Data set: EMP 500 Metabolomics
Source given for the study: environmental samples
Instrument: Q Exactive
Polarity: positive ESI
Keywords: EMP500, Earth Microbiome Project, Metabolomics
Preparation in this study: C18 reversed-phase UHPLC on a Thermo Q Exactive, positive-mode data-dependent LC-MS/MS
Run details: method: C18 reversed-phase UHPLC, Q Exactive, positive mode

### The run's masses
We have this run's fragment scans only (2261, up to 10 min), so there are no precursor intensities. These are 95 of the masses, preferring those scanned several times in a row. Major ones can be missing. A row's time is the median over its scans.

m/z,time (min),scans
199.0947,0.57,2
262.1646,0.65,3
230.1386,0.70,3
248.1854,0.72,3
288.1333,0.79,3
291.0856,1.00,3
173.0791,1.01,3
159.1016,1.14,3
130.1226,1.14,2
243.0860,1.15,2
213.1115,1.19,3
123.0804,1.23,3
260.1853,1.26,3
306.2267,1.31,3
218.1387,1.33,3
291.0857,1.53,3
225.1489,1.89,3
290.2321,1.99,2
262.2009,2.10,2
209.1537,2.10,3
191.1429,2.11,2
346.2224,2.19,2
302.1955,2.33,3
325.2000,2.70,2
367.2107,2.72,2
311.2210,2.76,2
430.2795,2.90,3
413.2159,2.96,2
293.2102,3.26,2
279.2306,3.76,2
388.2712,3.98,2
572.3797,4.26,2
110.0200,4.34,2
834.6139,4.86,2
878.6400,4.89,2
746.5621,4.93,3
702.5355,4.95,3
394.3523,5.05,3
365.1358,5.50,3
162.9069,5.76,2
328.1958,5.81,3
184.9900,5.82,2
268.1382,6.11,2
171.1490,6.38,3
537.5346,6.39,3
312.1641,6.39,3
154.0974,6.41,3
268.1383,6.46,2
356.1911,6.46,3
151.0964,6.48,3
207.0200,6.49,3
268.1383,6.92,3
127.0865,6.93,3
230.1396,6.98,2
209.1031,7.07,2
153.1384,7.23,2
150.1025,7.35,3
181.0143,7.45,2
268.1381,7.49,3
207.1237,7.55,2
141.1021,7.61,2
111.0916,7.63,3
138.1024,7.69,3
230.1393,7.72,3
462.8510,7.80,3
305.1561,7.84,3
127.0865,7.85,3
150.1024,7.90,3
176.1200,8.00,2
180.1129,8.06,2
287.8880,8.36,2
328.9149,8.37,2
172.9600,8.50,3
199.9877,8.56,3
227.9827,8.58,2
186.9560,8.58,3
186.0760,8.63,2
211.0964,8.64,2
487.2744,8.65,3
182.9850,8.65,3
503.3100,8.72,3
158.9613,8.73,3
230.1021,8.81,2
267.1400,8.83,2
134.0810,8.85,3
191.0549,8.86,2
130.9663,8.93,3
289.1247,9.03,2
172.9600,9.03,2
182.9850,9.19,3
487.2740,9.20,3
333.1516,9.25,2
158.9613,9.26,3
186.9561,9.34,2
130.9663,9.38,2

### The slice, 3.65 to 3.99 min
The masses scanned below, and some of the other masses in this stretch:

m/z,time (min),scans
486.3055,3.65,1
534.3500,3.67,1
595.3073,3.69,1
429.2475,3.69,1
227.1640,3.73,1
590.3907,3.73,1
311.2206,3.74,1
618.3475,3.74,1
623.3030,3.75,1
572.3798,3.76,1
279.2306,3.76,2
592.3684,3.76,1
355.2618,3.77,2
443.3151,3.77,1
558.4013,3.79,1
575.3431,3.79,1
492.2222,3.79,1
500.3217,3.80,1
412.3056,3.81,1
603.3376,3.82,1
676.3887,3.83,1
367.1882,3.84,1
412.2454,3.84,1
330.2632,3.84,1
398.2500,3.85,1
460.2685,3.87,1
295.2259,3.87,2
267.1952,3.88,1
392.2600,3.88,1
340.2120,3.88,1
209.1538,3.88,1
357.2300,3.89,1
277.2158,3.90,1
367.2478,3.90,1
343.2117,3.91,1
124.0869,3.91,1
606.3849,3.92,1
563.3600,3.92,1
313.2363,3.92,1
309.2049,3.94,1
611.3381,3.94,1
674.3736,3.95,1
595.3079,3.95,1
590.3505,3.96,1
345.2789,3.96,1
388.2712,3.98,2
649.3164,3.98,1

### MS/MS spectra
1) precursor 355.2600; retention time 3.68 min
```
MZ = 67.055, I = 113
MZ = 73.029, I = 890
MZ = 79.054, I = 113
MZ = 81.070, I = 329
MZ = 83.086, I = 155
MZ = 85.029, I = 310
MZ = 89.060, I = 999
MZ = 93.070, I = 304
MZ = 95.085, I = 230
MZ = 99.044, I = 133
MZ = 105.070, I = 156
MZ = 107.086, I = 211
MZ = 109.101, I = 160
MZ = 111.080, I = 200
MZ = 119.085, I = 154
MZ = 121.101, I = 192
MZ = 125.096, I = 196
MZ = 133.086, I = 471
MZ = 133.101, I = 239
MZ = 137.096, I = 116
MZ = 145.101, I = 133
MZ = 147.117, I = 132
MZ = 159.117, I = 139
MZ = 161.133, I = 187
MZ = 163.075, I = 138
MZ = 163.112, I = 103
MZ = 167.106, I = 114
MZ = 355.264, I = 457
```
Ion formula probably C24H35O2+. (p = 0.70).
Annotated peaks:
- m/z 67.055 C5H7+
- m/z 73.029 C3H5O2+
- m/z 79.054 C6H7+
- m/z 81.070 C6H9+
- m/z 83.086 C6H11+
- m/z 85.029 C4H5O2+
- m/z 93.070 C7H9+
- m/z 95.085 C7H11+
- m/z 99.044 C5H7O2+
- m/z 105.070 C8H9+
- m/z 107.086 C8H11+
- m/z 109.101 C8H13+
- m/z 111.080 C7H11O+
- m/z 119.085 C9H11+
- m/z 121.101 C9H13+
- m/z 125.096 C8H13O+
- m/z 133.101 C10H13+
- m/z 137.096 C9H13O+
- m/z 145.101 C11H13+
- m/z 147.117 C11H15+
- m/z 159.117 C12H15+ (C12H20O2 lost)
- m/z 161.133 C12H17+ (C12H18O2 lost)
- m/z 163.075 C10H11O2+ (C14H24 lost)
- m/z 163.112 C11H15O+ (C13H20O lost)
- m/z 167.106 C10H15O2+ (C14H20 lost)
- m/z 355.264 C24H35O2+ precursor

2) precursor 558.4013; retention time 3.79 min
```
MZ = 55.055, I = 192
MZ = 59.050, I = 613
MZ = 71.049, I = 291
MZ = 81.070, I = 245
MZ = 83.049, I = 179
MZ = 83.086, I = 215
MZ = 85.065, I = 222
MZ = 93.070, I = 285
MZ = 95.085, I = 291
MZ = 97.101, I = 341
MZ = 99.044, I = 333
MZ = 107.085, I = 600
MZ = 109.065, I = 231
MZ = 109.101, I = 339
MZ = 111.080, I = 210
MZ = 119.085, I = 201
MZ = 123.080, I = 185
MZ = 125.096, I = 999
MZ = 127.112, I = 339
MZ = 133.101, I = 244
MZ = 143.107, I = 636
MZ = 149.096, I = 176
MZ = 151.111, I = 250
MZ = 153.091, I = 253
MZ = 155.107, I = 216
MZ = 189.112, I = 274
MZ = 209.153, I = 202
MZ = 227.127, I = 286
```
Low-mass fragments fit 149.096 C10H13O+, 133.101 C10H13+, 119.085 C9H11+, 109.101 C8H13+, 107.085 C8H11+, 97.101 C7H13+, 95.085 C7H11+, 93.070 C7H9+, 85.065 C5H9O+, 83.086 C6H11+, 83.049 C5H7O+, 81.070 C6H9+, 71.049 C4H7O+, 59.050 C3H7O+, 55.055 C4H7+. Ranked ion formulas (unconfirmed): C30H56NO8+ 0.39.

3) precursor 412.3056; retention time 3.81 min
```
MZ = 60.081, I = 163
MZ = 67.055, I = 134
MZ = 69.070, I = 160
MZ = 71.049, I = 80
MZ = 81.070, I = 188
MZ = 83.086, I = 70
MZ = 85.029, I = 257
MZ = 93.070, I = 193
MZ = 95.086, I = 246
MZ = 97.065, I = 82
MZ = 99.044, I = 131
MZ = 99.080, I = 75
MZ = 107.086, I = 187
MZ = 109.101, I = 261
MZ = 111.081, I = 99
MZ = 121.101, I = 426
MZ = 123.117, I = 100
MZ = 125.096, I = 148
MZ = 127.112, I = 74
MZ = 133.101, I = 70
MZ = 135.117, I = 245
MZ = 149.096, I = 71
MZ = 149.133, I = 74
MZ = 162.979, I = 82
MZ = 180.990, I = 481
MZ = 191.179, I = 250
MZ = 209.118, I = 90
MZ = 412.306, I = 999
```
CAR 16:2;O, C23H41NO5, [M+H]+; acylcarnitine by its class-specific fragments.
Annotated peaks:
- m/z 60.081 C3H10N+
- m/z 67.055 C5H7+
- m/z 69.070 C5H9+
- m/z 71.049 C4H7O+
- m/z 81.070 C6H9+
- m/z 83.086 C6H11+
- m/z 85.029 C4H5O2+
- m/z 93.070 C7H9+
- m/z 95.086 C7H11+
- m/z 97.065 C6H9O+
- m/z 99.044 C5H7O2+
- m/z 99.080 C6H11O+
- m/z 107.086 C8H11+
- m/z 109.101 C8H13+
- m/z 111.081 C7H11O+
- m/z 121.101 C9H13+
- m/z 123.117 C9H15+
- m/z 125.096 C8H13O+
- m/z 127.112 C8H15O+
- m/z 133.101 C10H13+
- m/z 135.117 C10H15+
- m/z 149.096 C10H13O+
- m/z 149.133 C11H17+
- m/z 191.179 C14H23+
- m/z 209.118 C12H17O3+
- m/z 412.306 C23H42NO5+ precursor

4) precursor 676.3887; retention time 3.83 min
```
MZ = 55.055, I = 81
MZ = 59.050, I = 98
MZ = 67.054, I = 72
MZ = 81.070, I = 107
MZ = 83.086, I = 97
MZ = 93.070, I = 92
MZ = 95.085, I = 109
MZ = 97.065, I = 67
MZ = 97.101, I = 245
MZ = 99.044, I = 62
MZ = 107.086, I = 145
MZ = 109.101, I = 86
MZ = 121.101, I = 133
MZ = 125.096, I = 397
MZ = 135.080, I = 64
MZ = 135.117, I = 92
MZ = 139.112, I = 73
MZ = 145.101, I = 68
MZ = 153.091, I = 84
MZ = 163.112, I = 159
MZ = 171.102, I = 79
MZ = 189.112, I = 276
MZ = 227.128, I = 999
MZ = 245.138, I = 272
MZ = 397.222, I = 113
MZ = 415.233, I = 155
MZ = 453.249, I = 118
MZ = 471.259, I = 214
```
Low-mass fragments fit 171.102 C9H15O3+, 145.101 C11H13+, 139.112 C9H15O+, 135.117 C10H15+, 125.096 C8H13O+, 121.101 C9H13+, 109.101 C8H13+, 107.086 C8H11+, 97.101 C7H13+, 97.065 C6H9O+, 95.085 C7H11+, 93.070 C7H9+, 83.086 C6H11+, 81.070 C6H9+, 67.054 C5H7+, 59.050 C3H7O+, 55.055 C4H7+. Ranked ion formulas (unconfirmed): C33H58NO13+ 0.47.

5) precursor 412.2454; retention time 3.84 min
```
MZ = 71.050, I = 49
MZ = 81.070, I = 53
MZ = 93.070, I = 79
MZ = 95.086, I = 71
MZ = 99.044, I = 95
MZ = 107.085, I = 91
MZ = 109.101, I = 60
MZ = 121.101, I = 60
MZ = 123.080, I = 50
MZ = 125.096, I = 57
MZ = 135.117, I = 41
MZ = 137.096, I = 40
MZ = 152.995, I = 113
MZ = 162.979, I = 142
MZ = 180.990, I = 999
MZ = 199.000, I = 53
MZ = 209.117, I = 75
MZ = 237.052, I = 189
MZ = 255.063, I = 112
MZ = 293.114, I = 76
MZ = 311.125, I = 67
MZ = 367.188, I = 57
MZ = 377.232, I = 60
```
Ion C18H39NO7P+, likely [M+NH4]+ of C18H35O7P; structure open. (p = 0.74).
Annotated peaks:
- m/z 71.050 C4H7O+
- m/z 81.070 C6H9+
- m/z 93.070 C7H9+
- m/z 95.086 C7H11+
- m/z 99.044 C5H7O2+
- m/z 107.085 C8H11+
- m/z 109.101 C8H13+
- m/z 121.101 C9H13+
- m/z 123.080 C8H11O+
- m/z 125.096 C8H13O+
- m/z 135.117 C10H15+
- m/z 137.096 C9H13O+
- m/z 152.995 C3H6O5P+
- m/z 162.979 C4H4O5P+
- m/z 180.990 C4H6O6P+
- m/z 199.000 C4H8O7P+
- m/z 209.117 C12H17O3+
- m/z 255.063 C8H16O7P+ (C10H23N lost)
- m/z 311.125 C12H24O7P+ (C6H15N lost)
- m/z 367.188 C16H32O7P+ (C2H7N lost)

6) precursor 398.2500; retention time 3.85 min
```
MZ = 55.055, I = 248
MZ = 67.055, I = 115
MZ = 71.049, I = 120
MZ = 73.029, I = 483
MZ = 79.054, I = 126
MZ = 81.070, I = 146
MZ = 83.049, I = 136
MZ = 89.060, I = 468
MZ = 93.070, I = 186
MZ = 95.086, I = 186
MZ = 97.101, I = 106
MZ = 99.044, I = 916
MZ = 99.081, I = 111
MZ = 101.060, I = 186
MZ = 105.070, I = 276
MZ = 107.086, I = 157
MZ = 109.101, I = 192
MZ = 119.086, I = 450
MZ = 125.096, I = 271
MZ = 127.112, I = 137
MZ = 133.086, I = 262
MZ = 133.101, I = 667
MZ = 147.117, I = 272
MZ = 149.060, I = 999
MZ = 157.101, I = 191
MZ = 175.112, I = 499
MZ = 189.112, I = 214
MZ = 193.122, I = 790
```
Low-mass fragments fit 157.101 C12H13+, 147.117 C11H15+, 133.101 C10H13+, 133.086 C6H13O3+, 125.096 C8H13O+, 119.086 C9H11+, 109.101 C8H13+, 107.086 C8H11+, 105.070 C8H9+, 101.060 C5H9O2+, 99.081 C6H11O+, 99.044 C5H7O2+, 97.101 C7H13+, 95.086 C7H11+, 93.070 C7H9+, 89.060 C4H9O2+, 83.049 C5H7O+, 81.070 C6H9+, 79.054 C6H7+, 73.029 C3H5O2+, 71.049 C4H7O+, 67.055 C5H7+, 55.055 C4H7+.

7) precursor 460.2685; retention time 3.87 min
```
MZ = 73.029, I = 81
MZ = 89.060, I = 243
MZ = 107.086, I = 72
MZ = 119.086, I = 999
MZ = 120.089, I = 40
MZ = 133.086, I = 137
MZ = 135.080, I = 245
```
Ranked ion formulas (unconfirmed): C26H38NO6+ 0.69. Assuming C26H38NO6+: peaks explained: 135.080 C9H11O+, 119.086 C9H11+, 107.086 C8H11+, 73.029 C3H5O2+. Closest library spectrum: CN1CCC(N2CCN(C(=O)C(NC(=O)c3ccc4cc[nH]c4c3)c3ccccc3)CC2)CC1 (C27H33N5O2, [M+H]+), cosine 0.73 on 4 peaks; too weak to name it.

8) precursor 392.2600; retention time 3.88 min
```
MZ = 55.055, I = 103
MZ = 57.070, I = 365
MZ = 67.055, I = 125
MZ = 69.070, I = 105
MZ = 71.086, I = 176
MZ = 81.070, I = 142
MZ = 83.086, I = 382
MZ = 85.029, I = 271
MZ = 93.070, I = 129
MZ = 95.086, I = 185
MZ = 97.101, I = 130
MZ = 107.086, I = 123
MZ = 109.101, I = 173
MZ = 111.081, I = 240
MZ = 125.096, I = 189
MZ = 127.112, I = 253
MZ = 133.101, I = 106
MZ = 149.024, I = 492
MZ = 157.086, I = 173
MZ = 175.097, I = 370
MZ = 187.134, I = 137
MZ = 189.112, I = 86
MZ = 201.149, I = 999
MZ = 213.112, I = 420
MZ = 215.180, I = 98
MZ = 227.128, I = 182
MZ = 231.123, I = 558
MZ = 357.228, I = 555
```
Low-mass fragments fit 157.086 C8H13O3+, 133.101 C10H13+, 127.112 C8H15O+, 125.096 C8H13O+, 111.081 C7H11O+, 109.101 C8H13+, 107.086 C8H11+, 97.101 C7H13+, 95.086 C7H11+, 93.070 C7H9+, 85.029 C4H5O2+, 83.086 C6H11+, 81.070 C6H9+, 71.086 C5H11+, 69.070 C5H9+, 67.055 C5H7+, 57.070 C4H9+, 55.055 C4H7+.

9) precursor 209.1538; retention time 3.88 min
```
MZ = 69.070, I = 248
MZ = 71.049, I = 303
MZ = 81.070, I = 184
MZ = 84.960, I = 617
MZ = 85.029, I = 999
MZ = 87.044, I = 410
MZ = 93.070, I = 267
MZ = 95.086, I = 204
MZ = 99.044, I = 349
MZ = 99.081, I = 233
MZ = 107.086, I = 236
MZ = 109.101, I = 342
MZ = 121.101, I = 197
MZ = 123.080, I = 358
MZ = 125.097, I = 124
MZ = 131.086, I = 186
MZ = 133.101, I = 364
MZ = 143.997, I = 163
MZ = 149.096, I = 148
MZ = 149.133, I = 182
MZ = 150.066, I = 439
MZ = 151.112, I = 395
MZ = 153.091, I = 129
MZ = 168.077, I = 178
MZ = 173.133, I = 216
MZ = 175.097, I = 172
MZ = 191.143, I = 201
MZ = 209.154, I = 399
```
Ion C13H21O2+, likely [M+H]+ of C13H20O2; structure open. (p = 0.84).
Annotated peaks:
- m/z 69.070 C5H9+ (C8H12O2 lost)
- m/z 71.049 C4H7O+ (C9H14O lost)
- m/z 81.070 C6H9+ (C7H12O2 lost)
- m/z 85.029 C4H5O2+ (C9H16 lost)
- m/z 87.044 C4H7O2+ (C9H14 lost)
- m/z 93.070 C7H9+ (C6H12O2 lost)
- m/z 95.086 C7H11+ (C6H10O2 lost)
- m/z 99.044 C5H7O2+ (C8H14 lost)
- m/z 99.081 C6H11O+ (C7H10O lost)
- m/z 107.086 C8H11+ (C5H10O2 lost)
- m/z 109.101 C8H13+ (C5H8O2 lost)
- m/z 121.101 C9H13+ (C4H8O2 lost)
- m/z 123.080 C8H11O+ (C5H10O lost)
- m/z 125.097 C8H13O+ (C5H8O lost)
- m/z 131.086 C10H11+
- m/z 133.101 C10H13+ (C3H8O2 lost)
- m/z 149.096 C10H13O+ (C3H8O lost)
- m/z 149.133 C11H17+ (C2H4O2 lost)
- m/z 151.112 C10H15O+ (C3H6O lost)
- m/z 153.091 C9H13O2+ (C4H8 lost)
- m/z 173.133 C13H17+ (2 H2O lost)
- m/z 191.143 C13H19O+ (H2O lost)
- m/z 209.154 C13H21O2+ precursor

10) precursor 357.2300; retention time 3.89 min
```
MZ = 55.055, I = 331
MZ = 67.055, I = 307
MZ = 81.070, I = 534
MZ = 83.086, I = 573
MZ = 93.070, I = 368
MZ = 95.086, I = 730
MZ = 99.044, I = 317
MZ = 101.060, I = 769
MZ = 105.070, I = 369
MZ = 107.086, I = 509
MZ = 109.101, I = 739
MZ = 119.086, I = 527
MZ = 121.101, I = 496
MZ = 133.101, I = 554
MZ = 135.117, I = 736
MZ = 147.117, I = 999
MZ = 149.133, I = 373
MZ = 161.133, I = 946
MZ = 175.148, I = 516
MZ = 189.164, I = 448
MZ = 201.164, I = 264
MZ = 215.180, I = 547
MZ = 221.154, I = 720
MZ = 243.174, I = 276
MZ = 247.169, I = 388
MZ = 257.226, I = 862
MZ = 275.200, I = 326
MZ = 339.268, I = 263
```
Low-mass fragments fit 161.133 C12H17+, 149.133 C11H17+, 147.117 C11H15+, 135.117 C10H15+, 133.101 C10H13+, 121.101 C9H13+, 119.086 C9H11+, 109.101 C8H13+, 107.086 C8H11+, 105.070 C8H9+, 101.060 C5H9O2+, 95.086 C7H11+, 93.070 C7H9+, 83.086 C6H11+, 81.070 C6H9+, 67.055 C5H7+, 55.055 C4H7+.

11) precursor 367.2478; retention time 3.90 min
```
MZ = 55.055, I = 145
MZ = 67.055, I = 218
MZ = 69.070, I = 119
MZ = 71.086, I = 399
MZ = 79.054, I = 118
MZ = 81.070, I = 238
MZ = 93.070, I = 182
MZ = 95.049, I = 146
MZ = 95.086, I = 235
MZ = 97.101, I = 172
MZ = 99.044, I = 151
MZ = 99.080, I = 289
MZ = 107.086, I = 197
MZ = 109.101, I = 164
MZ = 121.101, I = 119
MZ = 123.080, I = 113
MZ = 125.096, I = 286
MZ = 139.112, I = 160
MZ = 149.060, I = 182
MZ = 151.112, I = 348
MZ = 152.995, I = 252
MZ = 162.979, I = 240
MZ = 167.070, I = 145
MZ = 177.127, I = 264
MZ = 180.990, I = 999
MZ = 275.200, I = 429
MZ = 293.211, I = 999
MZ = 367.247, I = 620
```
Ion C21H35O5+, likely [M+H]+ of C21H34O5; structure open. (p = 0.74).
Annotated peaks:
- m/z 55.055 C4H7+
- m/z 67.055 C5H7+
- m/z 69.070 C5H9+
- m/z 71.086 C5H11+
- m/z 79.054 C6H7+
- m/z 81.070 C6H9+
- m/z 93.070 C7H9+
- m/z 95.049 C6H7O+
- m/z 95.086 C7H11+
- m/z 97.101 C7H13+
- m/z 99.044 C5H7O2+
- m/z 99.080 C6H11O+
- m/z 107.086 C8H11+
- m/z 109.101 C8H13+
- m/z 121.101 C9H13+
- m/z 123.080 C8H11O+
- m/z 125.096 C8H13O+
- m/z 139.112 C9H15O+
- m/z 149.060 C9H9O2+
- m/z 151.112 C10H15O+
- m/z 167.070 C9H11O3+
- m/z 177.127 C12H17O+ (C9H18O4 lost)
- m/z 275.200 C18H27O2+ (C3H8O3 lost)
- m/z 293.211 C18H29O3+ (C3H6O2 lost)
- m/z 367.247 C21H35O5+ precursor

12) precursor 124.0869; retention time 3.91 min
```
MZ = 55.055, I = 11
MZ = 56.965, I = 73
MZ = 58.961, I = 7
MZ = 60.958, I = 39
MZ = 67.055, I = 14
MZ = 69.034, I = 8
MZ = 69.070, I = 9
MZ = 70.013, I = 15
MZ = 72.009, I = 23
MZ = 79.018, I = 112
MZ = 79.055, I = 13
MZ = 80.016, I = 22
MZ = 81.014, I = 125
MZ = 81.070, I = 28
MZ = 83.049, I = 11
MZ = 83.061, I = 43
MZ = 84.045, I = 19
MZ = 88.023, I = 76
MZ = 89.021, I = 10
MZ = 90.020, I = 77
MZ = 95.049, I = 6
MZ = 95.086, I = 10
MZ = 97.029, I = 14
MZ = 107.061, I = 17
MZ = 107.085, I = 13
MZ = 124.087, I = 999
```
Ion formula probably C6H10N3+.

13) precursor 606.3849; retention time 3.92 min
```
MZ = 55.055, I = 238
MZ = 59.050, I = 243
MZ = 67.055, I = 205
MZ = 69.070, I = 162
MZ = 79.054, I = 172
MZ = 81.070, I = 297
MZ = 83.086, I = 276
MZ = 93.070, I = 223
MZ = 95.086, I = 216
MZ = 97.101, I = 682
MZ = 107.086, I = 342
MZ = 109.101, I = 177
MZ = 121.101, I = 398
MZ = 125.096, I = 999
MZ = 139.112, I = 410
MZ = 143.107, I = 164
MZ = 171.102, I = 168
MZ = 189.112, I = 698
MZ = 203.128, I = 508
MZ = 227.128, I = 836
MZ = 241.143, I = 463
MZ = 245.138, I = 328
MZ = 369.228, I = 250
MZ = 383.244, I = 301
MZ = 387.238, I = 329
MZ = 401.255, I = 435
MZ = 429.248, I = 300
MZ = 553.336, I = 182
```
Ion formula probably C30H56NO11+.
Annotated peaks:
- m/z 55.055 C4H7+
- m/z 59.050 C3H7O+
- m/z 67.055 C5H7+
- m/z 69.070 C5H9+
- m/z 79.054 C6H7+
- m/z 81.070 C6H9+
- m/z 83.086 C6H11+
- m/z 93.070 C7H9+
- m/z 95.086 C7H11+
- m/z 97.101 C7H13+
- m/z 107.086 C8H11+
- m/z 109.101 C8H13+
- m/z 121.101 C9H13+
- m/z 125.096 C8H13O+
- m/z 139.112 C9H15O+
- m/z 143.107 C8H15O2+
- m/z 171.102 C9H15O3+
- m/z 189.112 C9H17O4+
- m/z 203.128 C10H19O4+
- m/z 227.128 C12H19O4+
- m/z 241.143 C13H21O4+
- m/z 245.138 C12H21O5+
- m/z 369.228 C20H33O6+
- m/z 383.244 C21H35O6+
- m/z 387.238 C20H35O7+
- m/z 401.255 C21H37O7+
- m/z 429.248 C22H37O8+ (C8H19NO3 lost)
- m/z 553.336 C30H49O9+ (2 H2O + NH3 lost)

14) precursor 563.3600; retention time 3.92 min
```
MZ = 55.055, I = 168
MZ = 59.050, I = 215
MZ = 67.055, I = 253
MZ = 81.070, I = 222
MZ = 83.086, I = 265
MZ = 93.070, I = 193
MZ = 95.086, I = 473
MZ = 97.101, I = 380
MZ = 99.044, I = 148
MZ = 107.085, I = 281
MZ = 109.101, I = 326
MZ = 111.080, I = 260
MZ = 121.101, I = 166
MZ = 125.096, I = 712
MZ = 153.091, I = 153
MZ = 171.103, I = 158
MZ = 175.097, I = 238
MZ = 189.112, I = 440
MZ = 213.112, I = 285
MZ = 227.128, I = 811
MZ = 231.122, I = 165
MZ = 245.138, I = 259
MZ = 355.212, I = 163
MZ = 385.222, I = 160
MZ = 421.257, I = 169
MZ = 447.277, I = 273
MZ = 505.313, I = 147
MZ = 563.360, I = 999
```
Low-mass fragments fit 125.096 C8H13O+, 121.101 C9H13+, 111.080 C7H11O+, 109.101 C8H13+, 107.085 C8H11+, 97.101 C7H13+, 95.086 C7H11+, 93.070 C7H9+, 83.086 C6H11+, 81.070 C6H9+, 67.055 C5H7+, 59.050 C3H7O+, 55.055 C4H7+. Ranked ion formulas (unconfirmed): C32H51O8+ 0.25.

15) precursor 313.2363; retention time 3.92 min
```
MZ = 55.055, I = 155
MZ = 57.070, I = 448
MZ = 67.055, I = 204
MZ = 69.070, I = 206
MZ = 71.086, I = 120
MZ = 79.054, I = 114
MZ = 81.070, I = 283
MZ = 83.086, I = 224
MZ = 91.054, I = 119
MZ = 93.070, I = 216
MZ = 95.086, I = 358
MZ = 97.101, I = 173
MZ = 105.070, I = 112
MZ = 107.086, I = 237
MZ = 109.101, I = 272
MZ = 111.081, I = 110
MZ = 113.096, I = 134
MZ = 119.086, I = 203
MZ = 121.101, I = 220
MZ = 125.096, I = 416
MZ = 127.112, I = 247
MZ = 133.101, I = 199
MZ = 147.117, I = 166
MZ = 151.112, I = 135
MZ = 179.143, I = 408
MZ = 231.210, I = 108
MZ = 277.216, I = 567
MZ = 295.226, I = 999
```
Tentatively the lipid FA 18:2;O2 (C18H32O4, [M+H]+). (p = 0.55).
Annotated peaks:
- m/z 55.055 C4H7+
- m/z 57.070 C4H9+
- m/z 67.055 C5H7+
- m/z 69.070 C5H9+
- m/z 71.086 C5H11+
- m/z 79.054 C6H7+
- m/z 81.070 C6H9+
- m/z 83.086 C6H11+
- m/z 91.054 C7H7+
- m/z 93.070 C7H9+
- m/z 95.086 C7H11+
- m/z 97.101 C7H13+
- m/z 105.070 C8H9+
- m/z 107.086 C8H11+
- m/z 109.101 C8H13+
- m/z 111.081 C7H11O+
- m/z 113.096 C7H13O+
- m/z 119.086 C9H11+
- m/z 121.101 C9H13+ (C9H20O4 lost)
- m/z 125.096 C8H13O+ (C10H20O3 lost)
- m/z 127.112 C8H15O+ (C10H18O3 lost)
- m/z 133.101 C10H13+
- m/z 147.117 C11H15+
- m/z 151.112 C10H15O+ (C8H18O3 lost)
- m/z 179.143 C12H19O+ (C6H14O3 lost)
- m/z 231.210 C17H27+
- m/z 277.216 C18H29O2+ (2 H2O lost)
- m/z 295.226 C18H31O3+ (H2O lost)

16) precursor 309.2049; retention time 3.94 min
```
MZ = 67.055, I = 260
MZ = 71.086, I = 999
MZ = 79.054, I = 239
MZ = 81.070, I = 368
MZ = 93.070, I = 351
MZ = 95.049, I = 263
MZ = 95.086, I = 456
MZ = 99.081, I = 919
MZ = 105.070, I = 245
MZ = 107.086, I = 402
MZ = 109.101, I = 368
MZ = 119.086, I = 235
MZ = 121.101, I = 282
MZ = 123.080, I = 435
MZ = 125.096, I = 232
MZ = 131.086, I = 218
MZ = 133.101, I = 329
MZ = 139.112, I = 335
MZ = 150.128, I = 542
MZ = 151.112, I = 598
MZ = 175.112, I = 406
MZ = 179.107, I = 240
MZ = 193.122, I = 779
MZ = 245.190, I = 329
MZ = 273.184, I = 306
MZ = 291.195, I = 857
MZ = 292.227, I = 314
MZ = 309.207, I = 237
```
Tentatively the lipid FA 18:4;O2 (C18H28O4, [M+H]+). (p = 0.66).
Annotated peaks:
- m/z 67.055 C5H7+
- m/z 71.086 C5H11+
- m/z 79.054 C6H7+
- m/z 81.070 C6H9+
- m/z 93.070 C7H9+
- m/z 95.049 C6H7O+
- m/z 95.086 C7H11+
- m/z 99.081 C6H11O+
- m/z 105.070 C8H9+
- m/z 107.086 C8H11+
- m/z 109.101 C8H13+
- m/z 119.086 C9H11+ (C9H18O4 lost)
- m/z 121.101 C9H13+ (C9H16O4 lost)
- m/z 123.080 C8H11O+ (C10H18O3 lost)
- m/z 125.096 C8H13O+ (C10H16O3 lost)
- m/z 131.086 C10H11+ (C8H18O4 lost)
- m/z 133.101 C10H13+ (C8H16O4 lost)
- m/z 139.112 C9H15O+ (C9H14O3 lost)
- m/z 151.112 C10H15O+ (C8H14O3 lost)
- m/z 175.112 C12H15O+ (C6H14O3 lost)
- m/z 179.107 C11H15O2+ (C7H14O2 lost)
- m/z 193.122 C12H17O2+ (C6H12O2 lost)
- m/z 245.190 C17H25O+ (CH2O2 + H2O lost)
- m/z 273.184 C18H25O2+ (2 H2O lost)
- m/z 291.195 C18H27O3+ (H2O lost)
- m/z 309.207 C18H29O4+ precursor

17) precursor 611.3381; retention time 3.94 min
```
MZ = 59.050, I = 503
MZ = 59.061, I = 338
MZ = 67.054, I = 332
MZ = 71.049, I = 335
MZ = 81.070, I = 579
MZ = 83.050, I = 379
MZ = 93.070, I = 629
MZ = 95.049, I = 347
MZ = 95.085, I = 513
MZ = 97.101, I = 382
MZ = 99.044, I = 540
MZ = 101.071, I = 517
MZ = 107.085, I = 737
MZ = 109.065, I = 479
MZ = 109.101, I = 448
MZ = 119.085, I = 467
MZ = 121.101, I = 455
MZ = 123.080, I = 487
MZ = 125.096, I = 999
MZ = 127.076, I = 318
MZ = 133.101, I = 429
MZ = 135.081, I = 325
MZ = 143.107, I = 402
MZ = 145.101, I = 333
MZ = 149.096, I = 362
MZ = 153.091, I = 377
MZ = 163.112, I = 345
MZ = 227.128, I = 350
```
Ion formula probably C30H52NaO11+.
Annotated peaks:
- m/z 59.050 C3H7O+
- m/z 67.054 C5H7+
- m/z 71.049 C4H7O+
- m/z 81.070 C6H9+
- m/z 83.050 C5H7O+
- m/z 93.070 C7H9+
- m/z 95.049 C6H7O+
- m/z 95.085 C7H11+
- m/z 97.101 C7H13+
- m/z 99.044 C5H7O2+
- m/z 107.085 C8H11+
- m/z 109.065 C7H9O+
- m/z 109.101 C8H13+
- m/z 119.085 C9H11+
- m/z 121.101 C9H13+
- m/z 123.080 C8H11O+
- m/z 125.096 C8H13O+
- m/z 127.076 C7H11O2+
- m/z 133.101 C10H13+
- m/z 135.081 C9H11O+
- m/z 143.107 C8H15O2+
- m/z 145.101 C11H13+
- m/z 149.096 C10H13O+
- m/z 153.091 C9H13O2+
- m/z 163.112 C11H15O+
- m/z 227.128 C12H19O4+

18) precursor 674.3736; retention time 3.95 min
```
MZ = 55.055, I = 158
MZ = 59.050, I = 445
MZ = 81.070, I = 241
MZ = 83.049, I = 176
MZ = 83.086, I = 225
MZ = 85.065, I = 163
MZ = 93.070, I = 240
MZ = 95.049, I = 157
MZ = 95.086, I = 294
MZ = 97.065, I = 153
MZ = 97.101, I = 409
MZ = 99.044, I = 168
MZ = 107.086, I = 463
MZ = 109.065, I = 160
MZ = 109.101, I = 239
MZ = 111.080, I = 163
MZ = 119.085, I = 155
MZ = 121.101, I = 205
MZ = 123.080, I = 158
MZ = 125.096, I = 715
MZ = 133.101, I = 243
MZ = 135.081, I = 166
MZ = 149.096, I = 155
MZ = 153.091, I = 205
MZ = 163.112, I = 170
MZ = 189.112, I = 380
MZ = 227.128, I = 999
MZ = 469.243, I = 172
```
Ion formula probably C33H56NO13+. Another ion of the same compound would help confirm this. (p = 0.76).
Annotated peaks:
- m/z 55.055 C4H7+
- m/z 59.050 C3H7O+
- m/z 81.070 C6H9+
- m/z 83.049 C5H7O+
- m/z 83.086 C6H11+
- m/z 85.065 C5H9O+
- m/z 93.070 C7H9+
- m/z 95.049 C6H7O+
- m/z 95.086 C7H11+
- m/z 97.065 C6H9O+
- m/z 97.101 C7H13+
- m/z 99.044 C5H7O2+
- m/z 107.086 C8H11+
- m/z 109.065 C7H9O+
- m/z 109.101 C8H13+
- m/z 111.080 C7H11O+
- m/z 119.085 C9H11+
- m/z 121.101 C9H13+
- m/z 123.080 C8H11O+
- m/z 125.096 C8H13O+
- m/z 133.101 C10H13+
- m/z 135.081 C9H11O+
- m/z 149.096 C10H13O+
- m/z 153.091 C9H13O2+
- m/z 163.112 C11H15O+
- m/z 189.112 C9H17O4+
- m/z 227.128 C12H19O4+
- m/z 469.243 C24H37O9+

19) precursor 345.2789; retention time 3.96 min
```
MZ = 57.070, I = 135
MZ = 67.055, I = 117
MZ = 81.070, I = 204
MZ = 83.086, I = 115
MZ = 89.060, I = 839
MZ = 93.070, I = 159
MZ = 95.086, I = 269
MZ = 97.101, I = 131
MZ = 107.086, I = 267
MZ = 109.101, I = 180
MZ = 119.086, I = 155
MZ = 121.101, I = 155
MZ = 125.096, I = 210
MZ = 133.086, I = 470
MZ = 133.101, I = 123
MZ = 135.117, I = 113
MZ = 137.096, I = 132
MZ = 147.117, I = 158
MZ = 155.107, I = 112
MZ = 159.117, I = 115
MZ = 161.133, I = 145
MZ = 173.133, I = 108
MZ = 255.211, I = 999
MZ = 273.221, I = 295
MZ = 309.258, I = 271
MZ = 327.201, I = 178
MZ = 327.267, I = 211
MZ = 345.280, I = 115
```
Ion formula probably C23H37O2+. (p = 0.85). Likely class: Steroids and steroid derivatives.
Structure candidates for C23H36O2 [M+H]+, most likely first:
- CC(=O)C(C)C1CCC2C3CC=C4CC(O)CCC4(C)C3CCC12C 19%
- CC(=CCO)C1CCC2C3CC=C4CC(O)CCC4(C)C3CCC12C 4%
- CC1(OC2CCC3C4CC=C5CC(O)CCC5(C)C4CCC23C)CC1 3%
- something else 74%
Annotated peaks:
- m/z 57.070 C4H9+
- m/z 67.055 C5H7+
- m/z 81.070 C6H9+
- m/z 83.086 C6H11+
- m/z 93.070 C7H9+
- m/z 95.086 C7H11+
- m/z 97.101 C7H13+
- m/z 107.086 C8H11+
- m/z 109.101 C8H13+
- m/z 119.086 C9H11+
- m/z 121.101 C9H13+
- m/z 125.096 C8H13O+
- m/z 133.101 C10H13+
- m/z 135.117 C10H15+
- m/z 137.096 C9H13O+
- m/z 147.117 C11H15+ (C12H22O2 lost)
- m/z 155.107 C9H15O2+ (C14H22 lost)
- m/z 159.117 C12H15+ (C11H22O2 lost)
- m/z 161.133 C12H17+ (C11H20O2 lost)
- m/z 173.133 C13H17+ (C10H20O2 lost)
- m/z 255.211 C19H27+ (C4H10O2 lost)
- m/z 273.221 C19H29O+ (C4H8O lost)
- m/z 309.258 C23H33+ (2 H2O lost)
- m/z 327.267 C23H35O+ (H2O lost)
- m/z 345.280 C23H37O2+ precursor

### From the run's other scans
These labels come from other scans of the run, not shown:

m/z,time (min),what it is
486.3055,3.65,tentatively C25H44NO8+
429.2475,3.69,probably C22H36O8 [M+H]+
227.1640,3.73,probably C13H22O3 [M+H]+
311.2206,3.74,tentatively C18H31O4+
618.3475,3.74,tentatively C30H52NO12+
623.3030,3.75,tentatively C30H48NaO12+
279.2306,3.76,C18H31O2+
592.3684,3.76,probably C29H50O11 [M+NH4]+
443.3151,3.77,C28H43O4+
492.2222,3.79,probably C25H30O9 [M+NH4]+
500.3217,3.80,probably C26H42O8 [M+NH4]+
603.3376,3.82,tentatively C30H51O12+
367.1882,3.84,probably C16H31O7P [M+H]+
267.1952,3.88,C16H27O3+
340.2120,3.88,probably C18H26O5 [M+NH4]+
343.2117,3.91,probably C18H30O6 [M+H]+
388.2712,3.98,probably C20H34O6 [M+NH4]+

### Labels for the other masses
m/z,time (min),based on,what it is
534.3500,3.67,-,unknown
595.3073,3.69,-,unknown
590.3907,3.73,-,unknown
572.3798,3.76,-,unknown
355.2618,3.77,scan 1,tentatively C24H35O2+
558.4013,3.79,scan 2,unknown
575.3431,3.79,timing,probably [M+H]+ of the molecule that gives 592.3684 (C29H50O11)
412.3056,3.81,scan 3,"CAR 16:2;O, C23H41NO5 [M+H]+"
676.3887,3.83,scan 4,unknown
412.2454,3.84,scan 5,probably C18H35O7P [M+NH4]+
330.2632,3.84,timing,probably [M+NH4]+ of the molecule that gives 313.2363 (tentatively FA 18:2;O2)
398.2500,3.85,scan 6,unknown
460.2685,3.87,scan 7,unknown
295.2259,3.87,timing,probably [M+H-H2O]+ of the molecule that gives 313.2363 (tentatively FA 18:2;O2)
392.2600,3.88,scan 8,unknown
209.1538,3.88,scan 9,probably C13H20O2 [M+H]+
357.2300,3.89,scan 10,unknown
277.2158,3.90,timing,probably [M+H-2H2O]+ of the molecule that gives 313.2363 (tentatively FA 18:2;O2)
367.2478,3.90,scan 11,probably C21H34O5 [M+H]+
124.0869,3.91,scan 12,tentatively C6H10N3+
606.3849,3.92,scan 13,tentatively C30H56NO11+
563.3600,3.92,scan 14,unknown
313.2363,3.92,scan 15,"tentatively FA 18:2;O2, C18H32O4 [M+H]+"
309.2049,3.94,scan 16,"tentatively FA 18:4;O2, C18H28O4 [M+H]+"
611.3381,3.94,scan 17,tentatively C30H52NaO11+
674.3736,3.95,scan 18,tentatively C33H56NO13+
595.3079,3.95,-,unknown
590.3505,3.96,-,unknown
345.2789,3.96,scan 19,tentatively C23H37O2+
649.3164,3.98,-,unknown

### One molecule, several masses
- At 3.76 min, 2 masses probably come from one molecule, C29H50O11: 592.3684 [M+NH4]+ and 575.3431 [M+H]+.
- At 3.92 min, 4 masses probably come from one molecule, tentatively FA 18:2;O2 (C18H32O4): 313.2363 [M+H]+, 330.2632 [M+NH4]+, 295.2259 [M+H-H2O]+ and 277.2158 [M+H-2H2O]+.